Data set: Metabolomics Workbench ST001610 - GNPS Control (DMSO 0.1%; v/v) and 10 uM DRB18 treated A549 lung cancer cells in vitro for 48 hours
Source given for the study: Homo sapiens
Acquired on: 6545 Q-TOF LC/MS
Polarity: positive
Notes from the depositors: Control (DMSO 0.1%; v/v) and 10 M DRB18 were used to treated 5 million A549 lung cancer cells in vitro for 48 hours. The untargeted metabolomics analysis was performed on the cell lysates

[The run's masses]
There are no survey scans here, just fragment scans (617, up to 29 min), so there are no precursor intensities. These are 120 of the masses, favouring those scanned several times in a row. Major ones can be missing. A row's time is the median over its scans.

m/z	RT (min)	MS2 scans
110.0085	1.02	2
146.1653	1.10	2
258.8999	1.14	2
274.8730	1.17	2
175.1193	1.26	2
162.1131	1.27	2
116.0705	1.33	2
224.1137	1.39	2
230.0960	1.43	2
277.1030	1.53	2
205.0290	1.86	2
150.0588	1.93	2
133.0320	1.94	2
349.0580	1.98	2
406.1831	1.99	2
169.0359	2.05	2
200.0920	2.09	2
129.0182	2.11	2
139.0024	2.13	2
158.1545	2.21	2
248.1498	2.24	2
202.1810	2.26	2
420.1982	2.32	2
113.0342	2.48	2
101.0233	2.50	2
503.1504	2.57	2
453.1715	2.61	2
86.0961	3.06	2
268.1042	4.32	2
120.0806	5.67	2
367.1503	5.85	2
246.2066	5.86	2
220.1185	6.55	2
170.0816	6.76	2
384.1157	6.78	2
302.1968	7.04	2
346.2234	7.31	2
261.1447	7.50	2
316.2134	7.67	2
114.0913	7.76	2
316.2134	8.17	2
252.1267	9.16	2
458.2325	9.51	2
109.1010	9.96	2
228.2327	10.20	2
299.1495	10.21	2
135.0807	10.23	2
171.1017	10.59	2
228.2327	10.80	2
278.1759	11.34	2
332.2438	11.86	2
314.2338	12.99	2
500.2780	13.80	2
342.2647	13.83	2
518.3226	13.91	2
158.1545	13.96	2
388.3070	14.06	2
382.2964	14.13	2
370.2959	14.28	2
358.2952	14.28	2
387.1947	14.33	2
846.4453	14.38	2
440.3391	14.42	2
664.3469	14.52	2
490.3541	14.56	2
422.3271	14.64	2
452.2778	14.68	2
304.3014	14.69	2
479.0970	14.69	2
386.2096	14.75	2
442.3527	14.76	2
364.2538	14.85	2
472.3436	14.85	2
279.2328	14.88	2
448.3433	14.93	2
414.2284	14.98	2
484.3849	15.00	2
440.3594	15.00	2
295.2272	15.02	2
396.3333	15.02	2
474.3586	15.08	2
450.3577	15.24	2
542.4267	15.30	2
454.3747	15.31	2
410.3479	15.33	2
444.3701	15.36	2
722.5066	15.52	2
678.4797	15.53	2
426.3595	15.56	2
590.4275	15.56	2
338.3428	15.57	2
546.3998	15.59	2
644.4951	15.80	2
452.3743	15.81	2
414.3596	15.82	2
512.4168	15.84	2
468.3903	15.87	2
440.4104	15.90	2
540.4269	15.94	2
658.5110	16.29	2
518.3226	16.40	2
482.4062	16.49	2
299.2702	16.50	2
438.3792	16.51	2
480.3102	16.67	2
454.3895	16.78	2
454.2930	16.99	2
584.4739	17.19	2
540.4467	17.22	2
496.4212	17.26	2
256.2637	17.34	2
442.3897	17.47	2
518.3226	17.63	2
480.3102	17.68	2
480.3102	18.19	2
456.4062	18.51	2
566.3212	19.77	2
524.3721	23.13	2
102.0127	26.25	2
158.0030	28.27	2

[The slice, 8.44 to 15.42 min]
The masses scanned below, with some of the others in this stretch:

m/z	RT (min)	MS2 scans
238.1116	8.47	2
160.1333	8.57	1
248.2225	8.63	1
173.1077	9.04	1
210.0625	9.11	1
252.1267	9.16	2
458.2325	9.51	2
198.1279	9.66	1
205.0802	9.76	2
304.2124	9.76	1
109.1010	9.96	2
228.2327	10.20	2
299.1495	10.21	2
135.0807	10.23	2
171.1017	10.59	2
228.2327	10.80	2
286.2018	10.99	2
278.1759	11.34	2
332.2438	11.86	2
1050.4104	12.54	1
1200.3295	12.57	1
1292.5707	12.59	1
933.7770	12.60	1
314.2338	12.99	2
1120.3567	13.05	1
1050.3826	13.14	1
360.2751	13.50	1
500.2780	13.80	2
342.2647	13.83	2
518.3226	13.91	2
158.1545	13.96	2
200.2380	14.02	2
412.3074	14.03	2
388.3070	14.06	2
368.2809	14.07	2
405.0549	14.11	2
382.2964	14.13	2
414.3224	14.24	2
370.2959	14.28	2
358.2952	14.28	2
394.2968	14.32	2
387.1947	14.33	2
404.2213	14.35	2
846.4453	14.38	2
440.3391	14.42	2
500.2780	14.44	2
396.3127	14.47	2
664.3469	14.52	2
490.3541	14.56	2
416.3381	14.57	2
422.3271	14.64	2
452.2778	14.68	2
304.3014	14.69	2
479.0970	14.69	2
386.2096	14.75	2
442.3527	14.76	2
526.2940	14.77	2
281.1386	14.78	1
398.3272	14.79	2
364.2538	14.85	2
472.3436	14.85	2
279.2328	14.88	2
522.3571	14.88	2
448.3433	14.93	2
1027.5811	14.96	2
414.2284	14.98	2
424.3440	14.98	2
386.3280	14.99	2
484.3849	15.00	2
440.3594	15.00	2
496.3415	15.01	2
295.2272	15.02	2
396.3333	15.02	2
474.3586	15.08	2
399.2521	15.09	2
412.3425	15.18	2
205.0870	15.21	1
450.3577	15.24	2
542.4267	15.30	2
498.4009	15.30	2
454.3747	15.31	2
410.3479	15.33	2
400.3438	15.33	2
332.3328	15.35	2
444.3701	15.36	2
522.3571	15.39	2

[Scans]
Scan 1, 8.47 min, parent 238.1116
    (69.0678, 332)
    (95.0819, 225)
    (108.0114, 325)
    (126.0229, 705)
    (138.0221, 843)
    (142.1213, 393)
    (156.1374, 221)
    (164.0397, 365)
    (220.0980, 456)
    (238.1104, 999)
Best ion formula, uncertain: C9H20NO4S+. The call may need more than this one scan.

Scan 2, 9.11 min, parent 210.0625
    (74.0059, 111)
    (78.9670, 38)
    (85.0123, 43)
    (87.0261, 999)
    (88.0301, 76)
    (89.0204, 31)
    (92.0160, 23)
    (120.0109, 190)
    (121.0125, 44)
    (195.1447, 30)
Likely formula C7H15NO2S2 ([M+H]+, ion C7H16NO2S2+). Class: Carboxylic acids and derivatives.
Possible structures for C7H15NO2S2 [M+H]+ (probability):
- 2-amino-3-(butyldisulfanyl)propanoic acid, CCCCSSCC(N)C(=O)O: 0.38
- 2-amino-3-(3-methylsulfanylpropylsulfanyl)propanoic acid, CSCCCSCC(N)C(=O)O: 0.12
- CC(C)CSSCC(N)C(=O)O (in silico): 0.06
- none of these: 0.44
Assigned peaks:
- 74.0059 = C2H4NS+
- 87.0261 = C4H7S+
- 120.0109 = C3H6NO2S+ loss of C4H10S

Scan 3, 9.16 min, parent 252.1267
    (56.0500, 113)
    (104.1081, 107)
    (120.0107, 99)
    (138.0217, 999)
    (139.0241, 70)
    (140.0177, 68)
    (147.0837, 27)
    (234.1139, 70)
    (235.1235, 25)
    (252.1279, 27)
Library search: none. Formula candidates: C10H22NO4S+ 0.68. The first would be C10H21NO4S as [M+H]+. Assuming C10H22NO4S+: assigned ions: 138.0217 C3H8NO3S+, 120.0107 C3H6NO2S+, 56.0500 C3H6N+.

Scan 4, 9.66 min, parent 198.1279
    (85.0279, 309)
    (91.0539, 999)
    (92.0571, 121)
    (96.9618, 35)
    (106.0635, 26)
The ion is C14H16N+.
Assigned peaks:
- 91.0539 = C7H7+

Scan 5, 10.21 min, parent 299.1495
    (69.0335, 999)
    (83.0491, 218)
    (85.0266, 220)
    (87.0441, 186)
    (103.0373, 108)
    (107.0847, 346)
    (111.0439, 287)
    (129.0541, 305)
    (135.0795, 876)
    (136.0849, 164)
Likely formula C15H22O6 ([M+H]+, ion C15H23O6+).
Possible structures for C15H22O6 [M+H]+ (probability):
- Cc1ccc(C2OCC(O)C(C(O)C(O)CO)O2)cc1C: 0.14
- Cc1ccc(C2OC(CO)C(O)C(C(O)CO)O2)cc1C: 0.11
- Cc1ccc(C2OCC(O)C(C(O)C(O)CO)O2)c(C)c1: 0.05
- none of these: 0.70
Assigned peaks:
- 69.0335 = C4H5O+
- 83.0491 = C5H7O+
- 87.0441 = C4H7O2+
- 107.0847 = C8H11+
- 111.0439 = C6H7O2+
- 129.0541 = C6H9O3+
- 135.0795 = C9H11O+

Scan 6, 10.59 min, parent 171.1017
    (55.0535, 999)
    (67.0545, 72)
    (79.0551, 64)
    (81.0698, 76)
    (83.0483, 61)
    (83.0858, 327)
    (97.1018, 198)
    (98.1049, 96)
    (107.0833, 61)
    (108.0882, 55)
The ion is C9H15O3+. Class: Lactones.
Assigned peaks:
- 55.0535 = C4H7+
- 67.0545 = C5H7+
- 79.0551 = C6H7+ loss of C3H8O3
- 81.0698 = C6H9+ loss of C3H6O3
- 83.0483 = C5H7O+ loss of C4H8O2
- 83.0858 = C6H11+ loss of C3H4O3
- 97.1018 = C7H13+ loss of C2H2O3

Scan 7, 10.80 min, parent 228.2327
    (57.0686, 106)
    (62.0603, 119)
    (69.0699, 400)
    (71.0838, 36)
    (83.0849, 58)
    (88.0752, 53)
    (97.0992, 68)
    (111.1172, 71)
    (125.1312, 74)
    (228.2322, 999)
Likely formula C14H29NO ([M+H]+, ion C14H30NO+).
Assigned peaks:
- 62.0603 = C2H8NO+
- 69.0699 = C5H9+
- 83.0849 = C6H11+
- 88.0752 = C4H10NO+
- 111.1172 = C8H15+
- 228.2322 = C14H30NO+ (precursor)

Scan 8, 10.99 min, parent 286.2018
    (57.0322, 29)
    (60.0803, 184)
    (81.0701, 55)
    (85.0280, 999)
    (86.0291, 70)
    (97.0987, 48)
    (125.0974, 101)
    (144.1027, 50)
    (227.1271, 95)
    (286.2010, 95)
Level 3: CAR 8:1 | C15H27NO4 | [M+H]+. The chain is known only by its carbons and double bonds.
Assigned peaks:
- 60.0803 = C3H10N+
- 81.0701 = C6H9+
- 85.0280 = C4H5O2+
- 144.1027 = C7H14NO2+
- 227.1271 = C12H19O4+ loss of C3H9N
- 286.2010 = C15H28NO4+ (precursor)

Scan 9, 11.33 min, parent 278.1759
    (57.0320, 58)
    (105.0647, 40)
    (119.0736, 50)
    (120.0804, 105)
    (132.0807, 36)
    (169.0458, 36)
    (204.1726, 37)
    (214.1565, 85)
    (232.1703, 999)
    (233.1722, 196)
Likely formula C16H23NO3 ([M+H]+, ion C16H24NO3+). Class: Carboxylic acids and derivatives.
Possible structures for C16H23NO3 [M+H]+ (probability):
- CCCCCC(=O)CNC(Cc1ccccc1)C(=O)O (in silico): 0.18
- none of these: 0.82
Assigned peaks:
- 120.0804 = C8H10N+
- 232.1703 = C15H22NO+ loss of CH2O2

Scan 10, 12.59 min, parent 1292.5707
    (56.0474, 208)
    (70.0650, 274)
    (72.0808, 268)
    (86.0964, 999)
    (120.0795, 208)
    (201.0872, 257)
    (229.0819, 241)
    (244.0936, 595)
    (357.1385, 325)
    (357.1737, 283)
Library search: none. Formula: undetermined. Fragments with one fitting formula: 86.0964 C5H12N+, 72.0808 C4H10N+, 70.0650 C4H8N+. Possible markers: 86.0964 (leucine or isoleucine immonium), 70.0650 (proline immonium).

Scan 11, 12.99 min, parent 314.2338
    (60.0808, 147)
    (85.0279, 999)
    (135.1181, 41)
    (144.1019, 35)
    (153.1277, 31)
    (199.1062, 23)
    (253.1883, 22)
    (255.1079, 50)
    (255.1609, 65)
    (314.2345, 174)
The ion is C17H32NO4+. Class: Fatty Acyls.
Assigned peaks:
- 60.0808 = C3H10N+
- 85.0279 = C4H5O2+
- 314.2345 = C17H32NO4+ (precursor)

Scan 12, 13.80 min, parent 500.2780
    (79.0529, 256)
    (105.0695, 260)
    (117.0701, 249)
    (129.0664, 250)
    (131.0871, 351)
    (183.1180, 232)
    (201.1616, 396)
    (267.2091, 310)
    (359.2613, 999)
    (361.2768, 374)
The ion is C25H43NO7P+. This scan alone may not settle the call.

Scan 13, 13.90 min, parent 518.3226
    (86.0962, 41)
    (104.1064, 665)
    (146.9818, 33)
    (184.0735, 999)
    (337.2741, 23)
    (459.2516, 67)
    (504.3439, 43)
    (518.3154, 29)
The ion is C24H50NNaO7P+. Class: Glycerophospholipids. This ion alone may not settle the call.
Assigned peaks:
- 86.0962 = C5H12N+
- 104.1064 = C5H14NO+
- 518.3154 = C24H50NNaO7P+ (precursor)

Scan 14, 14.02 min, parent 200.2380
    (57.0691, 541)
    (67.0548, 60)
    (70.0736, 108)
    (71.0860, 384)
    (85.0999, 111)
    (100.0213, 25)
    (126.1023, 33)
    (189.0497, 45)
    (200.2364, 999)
The ion is C13H30N+.
Assigned peaks:
- 57.0691 = C4H9+
- 71.0860 = C5H11+
- 200.2364 = C13H30N+ (precursor)

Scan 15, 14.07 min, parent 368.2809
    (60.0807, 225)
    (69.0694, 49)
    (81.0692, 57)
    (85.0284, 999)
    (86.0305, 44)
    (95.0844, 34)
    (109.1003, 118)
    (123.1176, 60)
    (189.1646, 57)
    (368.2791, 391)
acylcarnitine; CAR 14:2; C21H37NO4; [M+H]+.
Assigned peaks:
- 60.0807 = C3H10N+
- 69.0694 = C5H9+
- 81.0692 = C6H9+
- 85.0284 = C4H5O2+
- 109.1003 = C8H13+
- 123.1176 = C9H15+
- 189.1646 = C14H21+
- 368.2791 = C21H38NO4+ (precursor)

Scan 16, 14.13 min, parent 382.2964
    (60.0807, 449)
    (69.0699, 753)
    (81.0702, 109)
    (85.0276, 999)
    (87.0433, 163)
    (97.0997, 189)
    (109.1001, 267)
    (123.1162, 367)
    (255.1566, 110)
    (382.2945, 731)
The ion is C22H40NO4+.
Assigned peaks:
- 60.0807 = C3H10N+
- 69.0699 = C5H9+
- 81.0702 = C6H9+
- 85.0276 = C4H5O2+
- 87.0433 = C4H7O2+
- 123.1162 = C9H15+
- 382.2945 = C22H40NO4+ (precursor)

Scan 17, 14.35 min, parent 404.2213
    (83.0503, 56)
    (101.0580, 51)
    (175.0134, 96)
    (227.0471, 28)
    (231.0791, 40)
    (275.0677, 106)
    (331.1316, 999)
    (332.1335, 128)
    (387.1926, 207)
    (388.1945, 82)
Likely metal adduct ion.

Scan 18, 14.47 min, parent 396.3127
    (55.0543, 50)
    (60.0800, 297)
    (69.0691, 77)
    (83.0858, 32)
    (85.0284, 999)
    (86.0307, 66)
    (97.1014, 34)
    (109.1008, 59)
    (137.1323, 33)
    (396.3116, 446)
Level 3: CAR 16:2 | C23H41NO4 | [M+H]+.
Assigned peaks:
- 55.0543 = C4H7+
- 60.0800 = C3H10N+
- 69.0691 = C5H9+
- 85.0284 = C4H5O2+
- 109.1008 = C8H13+
- 396.3116 = C23H42NO4+ (precursor)

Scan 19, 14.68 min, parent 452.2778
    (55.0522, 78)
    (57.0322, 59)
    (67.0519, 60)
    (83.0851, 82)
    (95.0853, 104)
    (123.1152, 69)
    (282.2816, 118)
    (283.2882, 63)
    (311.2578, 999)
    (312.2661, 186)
lysophosphatidylethanolamine; LPE 16:1; C21H42NO7P; [M+H]+.
Assigned peaks:
- 83.0851 = C6H11+
- 95.0853 = C7H11+
- 311.2578 = C19H35O3+

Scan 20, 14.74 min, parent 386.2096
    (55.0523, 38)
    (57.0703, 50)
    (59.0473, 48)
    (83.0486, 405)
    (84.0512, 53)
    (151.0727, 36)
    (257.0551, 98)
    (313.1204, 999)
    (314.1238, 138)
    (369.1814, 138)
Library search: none. Formula candidates: C19H33NO5P+ 0.58. Assuming C19H33NO5P+: fragments: 369.1814 C19H30O5P+, 313.1204 C15H22O5P+, 83.0486 C5H7O+, 57.0703 C4H9+. Losses from the precursor: NH3 to 369.1814.

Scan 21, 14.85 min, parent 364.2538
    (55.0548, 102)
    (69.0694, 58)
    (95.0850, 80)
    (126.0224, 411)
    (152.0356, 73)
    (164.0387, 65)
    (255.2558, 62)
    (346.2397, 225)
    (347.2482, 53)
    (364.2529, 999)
Best ion formula, uncertain: C18H38NO4S+. Class: Fatty Acyls.
Possible structures for C18H37NO4S [M+H]+ (probability):
- Tau-C16:0, CCCCCCCCCCCCCCCC(=O)NCCS(=O)(=O)O: 0.24
- none of these: 0.76
Assigned peaks:
- 55.0548 = C4H7+
- 69.0694 = C5H9+
- 95.0850 = C7H11+
- 126.0224 = C2H8NO3S+
- 346.2397 = C18H36NO3S+ loss of H2O
- 364.2529 = C18H38NO4S+ (precursor)

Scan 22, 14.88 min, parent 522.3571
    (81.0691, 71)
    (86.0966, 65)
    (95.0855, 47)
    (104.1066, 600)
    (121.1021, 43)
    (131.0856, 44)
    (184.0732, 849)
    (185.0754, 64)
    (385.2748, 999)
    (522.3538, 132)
Fragments are those of a lysophosphatidylcholine. Mass fits LPC 18:1, C26H52NO7P, as [M+H]+.
Assigned peaks:
- 81.0691 = C6H9+
- 86.0966 = C5H12N+
- 95.0855 = C7H11+
- 104.1066 = C5H14NO+
- 131.0856 = C10H11+
- 184.0732 = C5H15NO4P+
- 385.2748 = C25H37O3+
- 522.3538 = C26H53NO7P+ (precursor)

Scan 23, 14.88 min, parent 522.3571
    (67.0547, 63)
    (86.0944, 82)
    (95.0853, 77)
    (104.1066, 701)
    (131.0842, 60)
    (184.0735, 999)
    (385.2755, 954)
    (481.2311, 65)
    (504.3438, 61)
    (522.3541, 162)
LPC 18:1, C26H52NO7P, [M+H]+; lysophosphatidylcholine by its class-specific fragments.
Assigned peaks:
- 67.0547 = C5H7+
- 95.0853 = C7H11+
- 104.1066 = C5H14NO+
- 184.0735 = C5H15NO4P+
- 504.3438 = C26H51NO6P+ loss of H2O
- 522.3541 = C26H53NO7P+ (precursor)

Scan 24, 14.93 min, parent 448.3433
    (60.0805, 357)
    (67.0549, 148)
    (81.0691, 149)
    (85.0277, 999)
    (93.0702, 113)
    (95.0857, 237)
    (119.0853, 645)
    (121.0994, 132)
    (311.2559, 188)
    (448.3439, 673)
The ion is C27H46NO4+. Class: Fatty Acyls.
Assigned peaks:
- 60.0805 = C3H10N+
- 67.0549 = C5H7+
- 81.0691 = C6H9+
- 85.0277 = C4H5O2+
- 93.0702 = C7H9+
- 95.0857 = C7H11+
- 119.0853 = C9H11+
- 448.3439 = C27H46NO4+ (precursor)

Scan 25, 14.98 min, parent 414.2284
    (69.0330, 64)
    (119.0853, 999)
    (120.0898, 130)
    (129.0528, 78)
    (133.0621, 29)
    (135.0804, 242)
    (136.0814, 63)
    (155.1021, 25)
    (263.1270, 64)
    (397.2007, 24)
Likely formula C24H28O5 ([M+NH4]+, ion C24H32NO5+).
Assigned peaks:
- 69.0330 = C4H5O+
- 119.0853 = C9H11+
- 135.0804 = C9H11O+
- 263.1270 = C15H19O4+

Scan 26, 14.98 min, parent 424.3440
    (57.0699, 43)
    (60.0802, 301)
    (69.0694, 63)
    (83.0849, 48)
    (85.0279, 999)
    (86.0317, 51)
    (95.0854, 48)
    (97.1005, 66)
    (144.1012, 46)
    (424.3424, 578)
The ion is C25H46NO4+. Class: Fatty Acyls.
Assigned peaks:
- 57.0699 = C4H9+
- 60.0802 = C3H10N+
- 69.0694 = C5H9+
- 83.0849 = C6H11+
- 85.0279 = C4H5O2+
- 95.0854 = C7H11+
- 97.1005 = C7H13+
- 144.1012 = C7H14NO2+
- 424.3424 = C25H46NO4+ (precursor)

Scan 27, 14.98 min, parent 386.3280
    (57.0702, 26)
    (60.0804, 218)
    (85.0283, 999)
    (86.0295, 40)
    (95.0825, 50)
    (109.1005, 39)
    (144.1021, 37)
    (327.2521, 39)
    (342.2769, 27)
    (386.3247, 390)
CAR 15:0, C22H43NO4, [M+H]+; acylcarnitine by its class-specific fragments. The spectrum gives chain length, not branching or attachment site.
Assigned peaks:
- 60.0804 = C3H10N+
- 85.0283 = C4H5O2+
- 386.3247 = C22H44NO4+ (precursor)

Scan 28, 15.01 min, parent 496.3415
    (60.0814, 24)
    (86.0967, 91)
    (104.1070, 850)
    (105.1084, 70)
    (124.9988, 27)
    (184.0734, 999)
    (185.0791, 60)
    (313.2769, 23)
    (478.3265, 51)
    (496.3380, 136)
Fragments are those of a lysophosphatidylcholine. Mass fits LPC 16:0, C24H50NO7P, as [M+H]+.
Assigned peaks:
- 86.0967 = C5H12N+
- 104.1070 = C5H14NO+
- 184.0734 = C5H15NO4P+
- 496.3380 = C24H51NO7P+ (precursor)

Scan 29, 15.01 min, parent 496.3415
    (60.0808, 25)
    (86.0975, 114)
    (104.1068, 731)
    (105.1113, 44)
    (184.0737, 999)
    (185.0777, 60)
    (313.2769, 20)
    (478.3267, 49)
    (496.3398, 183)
Fragments are those of a lysophosphatidylcholine. Mass fits LPC 16:0, C24H50NO7P, as [M+H]+.
Assigned peaks:
- 104.1068 = C5H14NO+
- 184.0737 = C5H15NO4P+
- 496.3398 = C24H51NO7P+ (precursor)

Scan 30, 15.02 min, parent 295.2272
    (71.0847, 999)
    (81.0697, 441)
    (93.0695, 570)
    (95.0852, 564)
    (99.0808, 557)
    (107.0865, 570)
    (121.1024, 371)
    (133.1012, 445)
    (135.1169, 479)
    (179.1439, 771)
Tentatively the lipid FA 18:3;O (C18H30O3, [M+H]+).
Assigned peaks:
- 71.0847 = C5H11+
- 81.0697 = C6H9+
- 93.0695 = C7H9+
- 95.0852 = C7H11+
- 99.0808 = C6H11O+
- 133.1012 = C10H13+
- 135.1169 = C10H15+
- 179.1439 = C12H19O+

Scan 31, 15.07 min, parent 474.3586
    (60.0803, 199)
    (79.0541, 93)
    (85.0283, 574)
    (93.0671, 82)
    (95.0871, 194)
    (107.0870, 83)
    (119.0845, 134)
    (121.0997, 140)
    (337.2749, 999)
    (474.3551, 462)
The ion is C29H48NO4+.
Assigned peaks:
- 60.0803 = C3H10N+
- 79.0541 = C6H7+
- 85.0283 = C4H5O2+
- 119.0845 = C9H11+
- 337.2749 = C21H37O3+
- 474.3551 = C29H48NO4+ (precursor)

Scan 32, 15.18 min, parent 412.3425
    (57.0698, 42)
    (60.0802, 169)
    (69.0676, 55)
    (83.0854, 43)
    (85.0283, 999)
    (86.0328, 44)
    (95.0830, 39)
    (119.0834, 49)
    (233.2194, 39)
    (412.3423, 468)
Level 3: CAR 17:1 | C24H45NO4 | [M+H]+.
Assigned peaks:
- 57.0698 = C4H9+
- 60.0802 = C3H10N+
- 83.0854 = C6H11+
- 85.0283 = C4H5O2+
- 412.3423 = C24H46NO4+ (precursor)

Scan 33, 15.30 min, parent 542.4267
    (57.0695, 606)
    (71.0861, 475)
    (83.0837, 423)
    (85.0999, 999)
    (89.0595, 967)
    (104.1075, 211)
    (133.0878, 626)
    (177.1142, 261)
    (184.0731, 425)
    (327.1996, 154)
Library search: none. Formula: undetermined. Fragments with one fitting formula: 104.1075 C5H14NO+, 89.0595 C4H9O2+, 71.0861 C5H11+, 57.0695 C4H9+. Possible markers: 104.1075 (choline), 89.0595 (polyethylene glycol unit).

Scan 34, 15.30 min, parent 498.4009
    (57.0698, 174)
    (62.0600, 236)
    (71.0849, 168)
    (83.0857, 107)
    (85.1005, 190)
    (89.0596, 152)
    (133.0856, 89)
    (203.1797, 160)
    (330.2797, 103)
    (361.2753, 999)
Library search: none. Formula: undetermined. Fragments with one fitting formula: 133.0856 C6H13O3+, 89.0596 C4H9O2+, 85.1005 C6H13+, 83.0857 C6H11+, 71.0849 C5H11+, 62.0600 C2H8NO+, 57.0698 C4H9+. Possible markers: 89.0596 (polyethylene glycol unit).

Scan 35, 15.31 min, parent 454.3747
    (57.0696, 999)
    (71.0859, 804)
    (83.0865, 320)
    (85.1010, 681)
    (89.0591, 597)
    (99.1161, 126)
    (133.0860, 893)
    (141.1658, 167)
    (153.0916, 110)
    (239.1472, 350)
Likely formula C23H48O7 ([M+NH4]+, ion C23H52NO7+). Class: Organooxygen compounds.
Possible structures for C23H48O7 [M+NH4]+ (probability):
- CCCCCCCCCCOCC(C)OCCOCCOCCOCCOCCO (in silico): 0.17
- none of these: 0.83
Assigned peaks:
- 57.0696 = C4H9+
- 71.0859 = C5H11+
- 83.0865 = C6H11+
- 85.1010 = C6H13+
- 89.0591 = C4H9O2+
- 99.1161 = C7H15+
- 133.0860 = C6H13O3+
- 153.0916 = C9H13O2+

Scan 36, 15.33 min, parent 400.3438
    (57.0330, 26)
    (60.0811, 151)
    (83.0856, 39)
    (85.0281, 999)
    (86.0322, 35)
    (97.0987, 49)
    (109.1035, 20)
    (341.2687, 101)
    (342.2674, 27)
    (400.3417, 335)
[M+H]+ of CAR 16:0, C23H45NO4 (rule-based lipid annotation).
Assigned peaks:
- 60.0811 = C3H10N+
- 85.0281 = C4H5O2+
- 341.2687 = C20H37O4+ loss of C3H9N
- 400.3417 = C23H46NO4+ (precursor)

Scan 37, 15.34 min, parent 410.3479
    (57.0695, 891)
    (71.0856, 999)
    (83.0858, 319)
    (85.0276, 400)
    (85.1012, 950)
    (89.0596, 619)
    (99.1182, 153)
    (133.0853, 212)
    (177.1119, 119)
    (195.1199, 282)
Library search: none. Formula: undetermined. Fragments with one fitting formula: 89.0596 C4H9O2+, 85.1012 C6H13+, 83.0858 C6H11+, 71.0856 C5H11+, 57.0695 C4H9+. Possible markers: 89.0596 (polyethylene glycol unit).

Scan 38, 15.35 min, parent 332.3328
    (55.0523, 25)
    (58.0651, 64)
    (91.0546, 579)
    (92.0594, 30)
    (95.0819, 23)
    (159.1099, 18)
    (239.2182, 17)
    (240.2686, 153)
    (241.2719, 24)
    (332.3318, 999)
[M]+ of C23H42N: Benzyl-dimethyl-tetradecylammonium, CCCCCCCCCCCCCC[N+](C)(C)Cc1ccccc1, or an isomer much like it. Class: Benzene and substituted derivatives.
Assigned peaks:
- 58.0651 = C3H8N+
- 91.0546 = C7H7+
- 240.2686 = C16H34N+ loss of C7H8
- 332.3318 = C23H42N+ (precursor)

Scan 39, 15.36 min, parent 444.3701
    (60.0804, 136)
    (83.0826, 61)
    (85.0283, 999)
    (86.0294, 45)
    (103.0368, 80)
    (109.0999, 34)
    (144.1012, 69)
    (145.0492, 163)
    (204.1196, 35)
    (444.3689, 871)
[M+H]+ of CAR 18:0;O, C25H49NO5 (rule-based lipid annotation).
Assigned peaks:
- 60.0804 = C3H10N+
- 85.0283 = C4H5O2+
- 144.1012 = C7H14NO2+
- 145.0492 = C6H9O4+
- 444.3689 = C25H50NO5+ (precursor)

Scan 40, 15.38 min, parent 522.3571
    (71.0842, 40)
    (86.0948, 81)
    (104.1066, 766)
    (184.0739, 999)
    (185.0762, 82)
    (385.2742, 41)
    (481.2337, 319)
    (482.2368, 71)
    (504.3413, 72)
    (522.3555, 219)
[M+H]+ of LPC 18:1, C26H52NO7P (rule-based lipid annotation).
Assigned peaks:
- 104.1066 = C5H14NO+
- 184.0739 = C5H15NO4P+
- 385.2742 = C25H37O3+
- 522.3555 = C26H53NO7P+ (precursor)

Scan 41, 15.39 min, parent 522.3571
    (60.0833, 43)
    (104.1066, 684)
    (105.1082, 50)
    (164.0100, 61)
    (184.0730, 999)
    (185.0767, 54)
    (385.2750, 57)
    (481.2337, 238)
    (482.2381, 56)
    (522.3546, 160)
LPC 18:1, C26H52NO7P, [M+H]+; lysophosphatidylcholine by its class-specific fragments. The chain is known only by its carbons and double bonds.
Assigned peaks:
- 104.1066 = C5H14NO+
- 164.0100 = C4H7NO4P+
- 184.0730 = C5H15NO4P+
- 385.2750 = C25H37O3+
- 522.3546 = C26H53NO7P+ (precursor)

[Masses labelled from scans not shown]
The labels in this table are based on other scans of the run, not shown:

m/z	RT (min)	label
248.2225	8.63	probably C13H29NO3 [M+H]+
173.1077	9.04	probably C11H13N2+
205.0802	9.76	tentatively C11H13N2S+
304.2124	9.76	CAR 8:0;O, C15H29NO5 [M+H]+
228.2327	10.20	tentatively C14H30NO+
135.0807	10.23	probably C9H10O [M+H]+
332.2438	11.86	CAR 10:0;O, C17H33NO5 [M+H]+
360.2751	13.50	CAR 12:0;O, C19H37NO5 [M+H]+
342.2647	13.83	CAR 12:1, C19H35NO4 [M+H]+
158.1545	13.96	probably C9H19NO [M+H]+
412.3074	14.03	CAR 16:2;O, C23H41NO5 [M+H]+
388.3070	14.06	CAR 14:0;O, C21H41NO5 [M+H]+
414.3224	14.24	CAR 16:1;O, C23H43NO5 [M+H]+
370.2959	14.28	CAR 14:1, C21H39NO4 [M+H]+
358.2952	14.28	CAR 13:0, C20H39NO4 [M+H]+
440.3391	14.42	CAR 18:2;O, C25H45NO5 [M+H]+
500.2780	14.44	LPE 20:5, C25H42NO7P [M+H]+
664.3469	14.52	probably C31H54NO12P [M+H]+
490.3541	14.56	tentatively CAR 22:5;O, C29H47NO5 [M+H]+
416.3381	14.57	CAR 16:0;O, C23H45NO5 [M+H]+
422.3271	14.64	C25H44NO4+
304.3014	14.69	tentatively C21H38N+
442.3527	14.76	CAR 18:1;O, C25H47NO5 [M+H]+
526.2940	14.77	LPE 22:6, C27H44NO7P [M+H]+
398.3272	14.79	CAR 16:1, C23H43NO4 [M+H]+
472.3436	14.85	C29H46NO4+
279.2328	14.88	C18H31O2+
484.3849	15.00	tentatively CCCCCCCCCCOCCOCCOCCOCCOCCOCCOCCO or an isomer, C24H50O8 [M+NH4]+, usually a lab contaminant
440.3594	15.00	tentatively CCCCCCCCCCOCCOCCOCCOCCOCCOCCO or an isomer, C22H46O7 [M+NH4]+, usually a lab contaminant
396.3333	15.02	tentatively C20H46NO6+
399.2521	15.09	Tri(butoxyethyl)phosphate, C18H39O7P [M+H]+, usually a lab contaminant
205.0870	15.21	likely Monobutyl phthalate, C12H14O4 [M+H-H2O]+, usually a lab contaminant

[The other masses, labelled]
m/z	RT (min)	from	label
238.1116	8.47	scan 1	tentatively C9H20NO4S+
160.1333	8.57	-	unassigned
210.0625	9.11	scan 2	probably C7H15NO2S2 [M+H]+
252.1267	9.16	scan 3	unassigned
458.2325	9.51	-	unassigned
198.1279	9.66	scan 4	C14H16N+
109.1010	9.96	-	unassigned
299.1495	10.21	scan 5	probably C15H22O6 [M+H]+
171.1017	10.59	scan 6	C9H15O3+
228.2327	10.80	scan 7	probably C14H29NO [M+H]+
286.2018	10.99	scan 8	CAR 8:1, C15H27NO4 [M+H]+
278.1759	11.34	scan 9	probably C16H23NO3 [M+H]+
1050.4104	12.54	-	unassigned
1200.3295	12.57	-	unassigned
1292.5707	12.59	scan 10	unassigned
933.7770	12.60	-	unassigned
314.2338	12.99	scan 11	C17H32NO4+
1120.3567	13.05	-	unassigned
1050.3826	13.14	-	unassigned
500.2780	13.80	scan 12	probably C25H43NO7P+
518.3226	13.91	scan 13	probably C24H50NNaO7P+
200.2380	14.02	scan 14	C13H30N+
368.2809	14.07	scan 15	CAR 14:2, C21H37NO4 [M+H]+
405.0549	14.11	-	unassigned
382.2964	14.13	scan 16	C22H40NO4+
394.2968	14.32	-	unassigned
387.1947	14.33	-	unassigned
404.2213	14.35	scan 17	probably a metal adduct ion
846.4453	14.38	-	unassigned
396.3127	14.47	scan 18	CAR 16:2, C23H41NO4 [M+H]+
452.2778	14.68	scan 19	LPE 16:1, C21H42NO7P [M+H]+
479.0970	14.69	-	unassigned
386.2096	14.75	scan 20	unassigned
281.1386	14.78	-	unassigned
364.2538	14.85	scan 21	tentatively C18H38NO4S+
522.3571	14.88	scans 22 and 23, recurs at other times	LPC 18:1, C26H52NO7P [M+H]+ (perhaps background, or a peak's tail)
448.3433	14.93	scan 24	C27H46NO4+
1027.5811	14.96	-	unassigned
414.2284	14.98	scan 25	probably C24H28O5 [M+NH4]+
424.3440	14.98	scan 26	C25H46NO4+
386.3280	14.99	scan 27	CAR 15:0, C22H43NO4 [M+H]+
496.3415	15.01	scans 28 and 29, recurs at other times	LPC 16:0, C24H50NO7P [M+H]+ (perhaps background, or a peak's tail)
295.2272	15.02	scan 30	tentatively FA 18:3;O, C18H30O3 [M+H]+
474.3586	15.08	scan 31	C29H48NO4+
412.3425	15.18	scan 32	CAR 17:1, C24H45NO4 [M+H]+
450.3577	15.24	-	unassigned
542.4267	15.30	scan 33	unassigned
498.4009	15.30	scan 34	unassigned
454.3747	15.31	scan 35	probably C23H48O7 [M+NH4]+
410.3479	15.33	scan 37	unassigned
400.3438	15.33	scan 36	CAR 16:0, C23H45NO4 [M+H]+
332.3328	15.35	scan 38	Benzyl-dimethyl-tetradecylammonium or an isomer, C23H42N [M]+, usually a lab contaminant
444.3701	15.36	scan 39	CAR 18:0;O, C25H49NO5 [M+H]+
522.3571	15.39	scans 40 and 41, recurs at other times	LPC 18:1, C26H52NO7P [M+H]+ (perhaps background, or a peak's tail)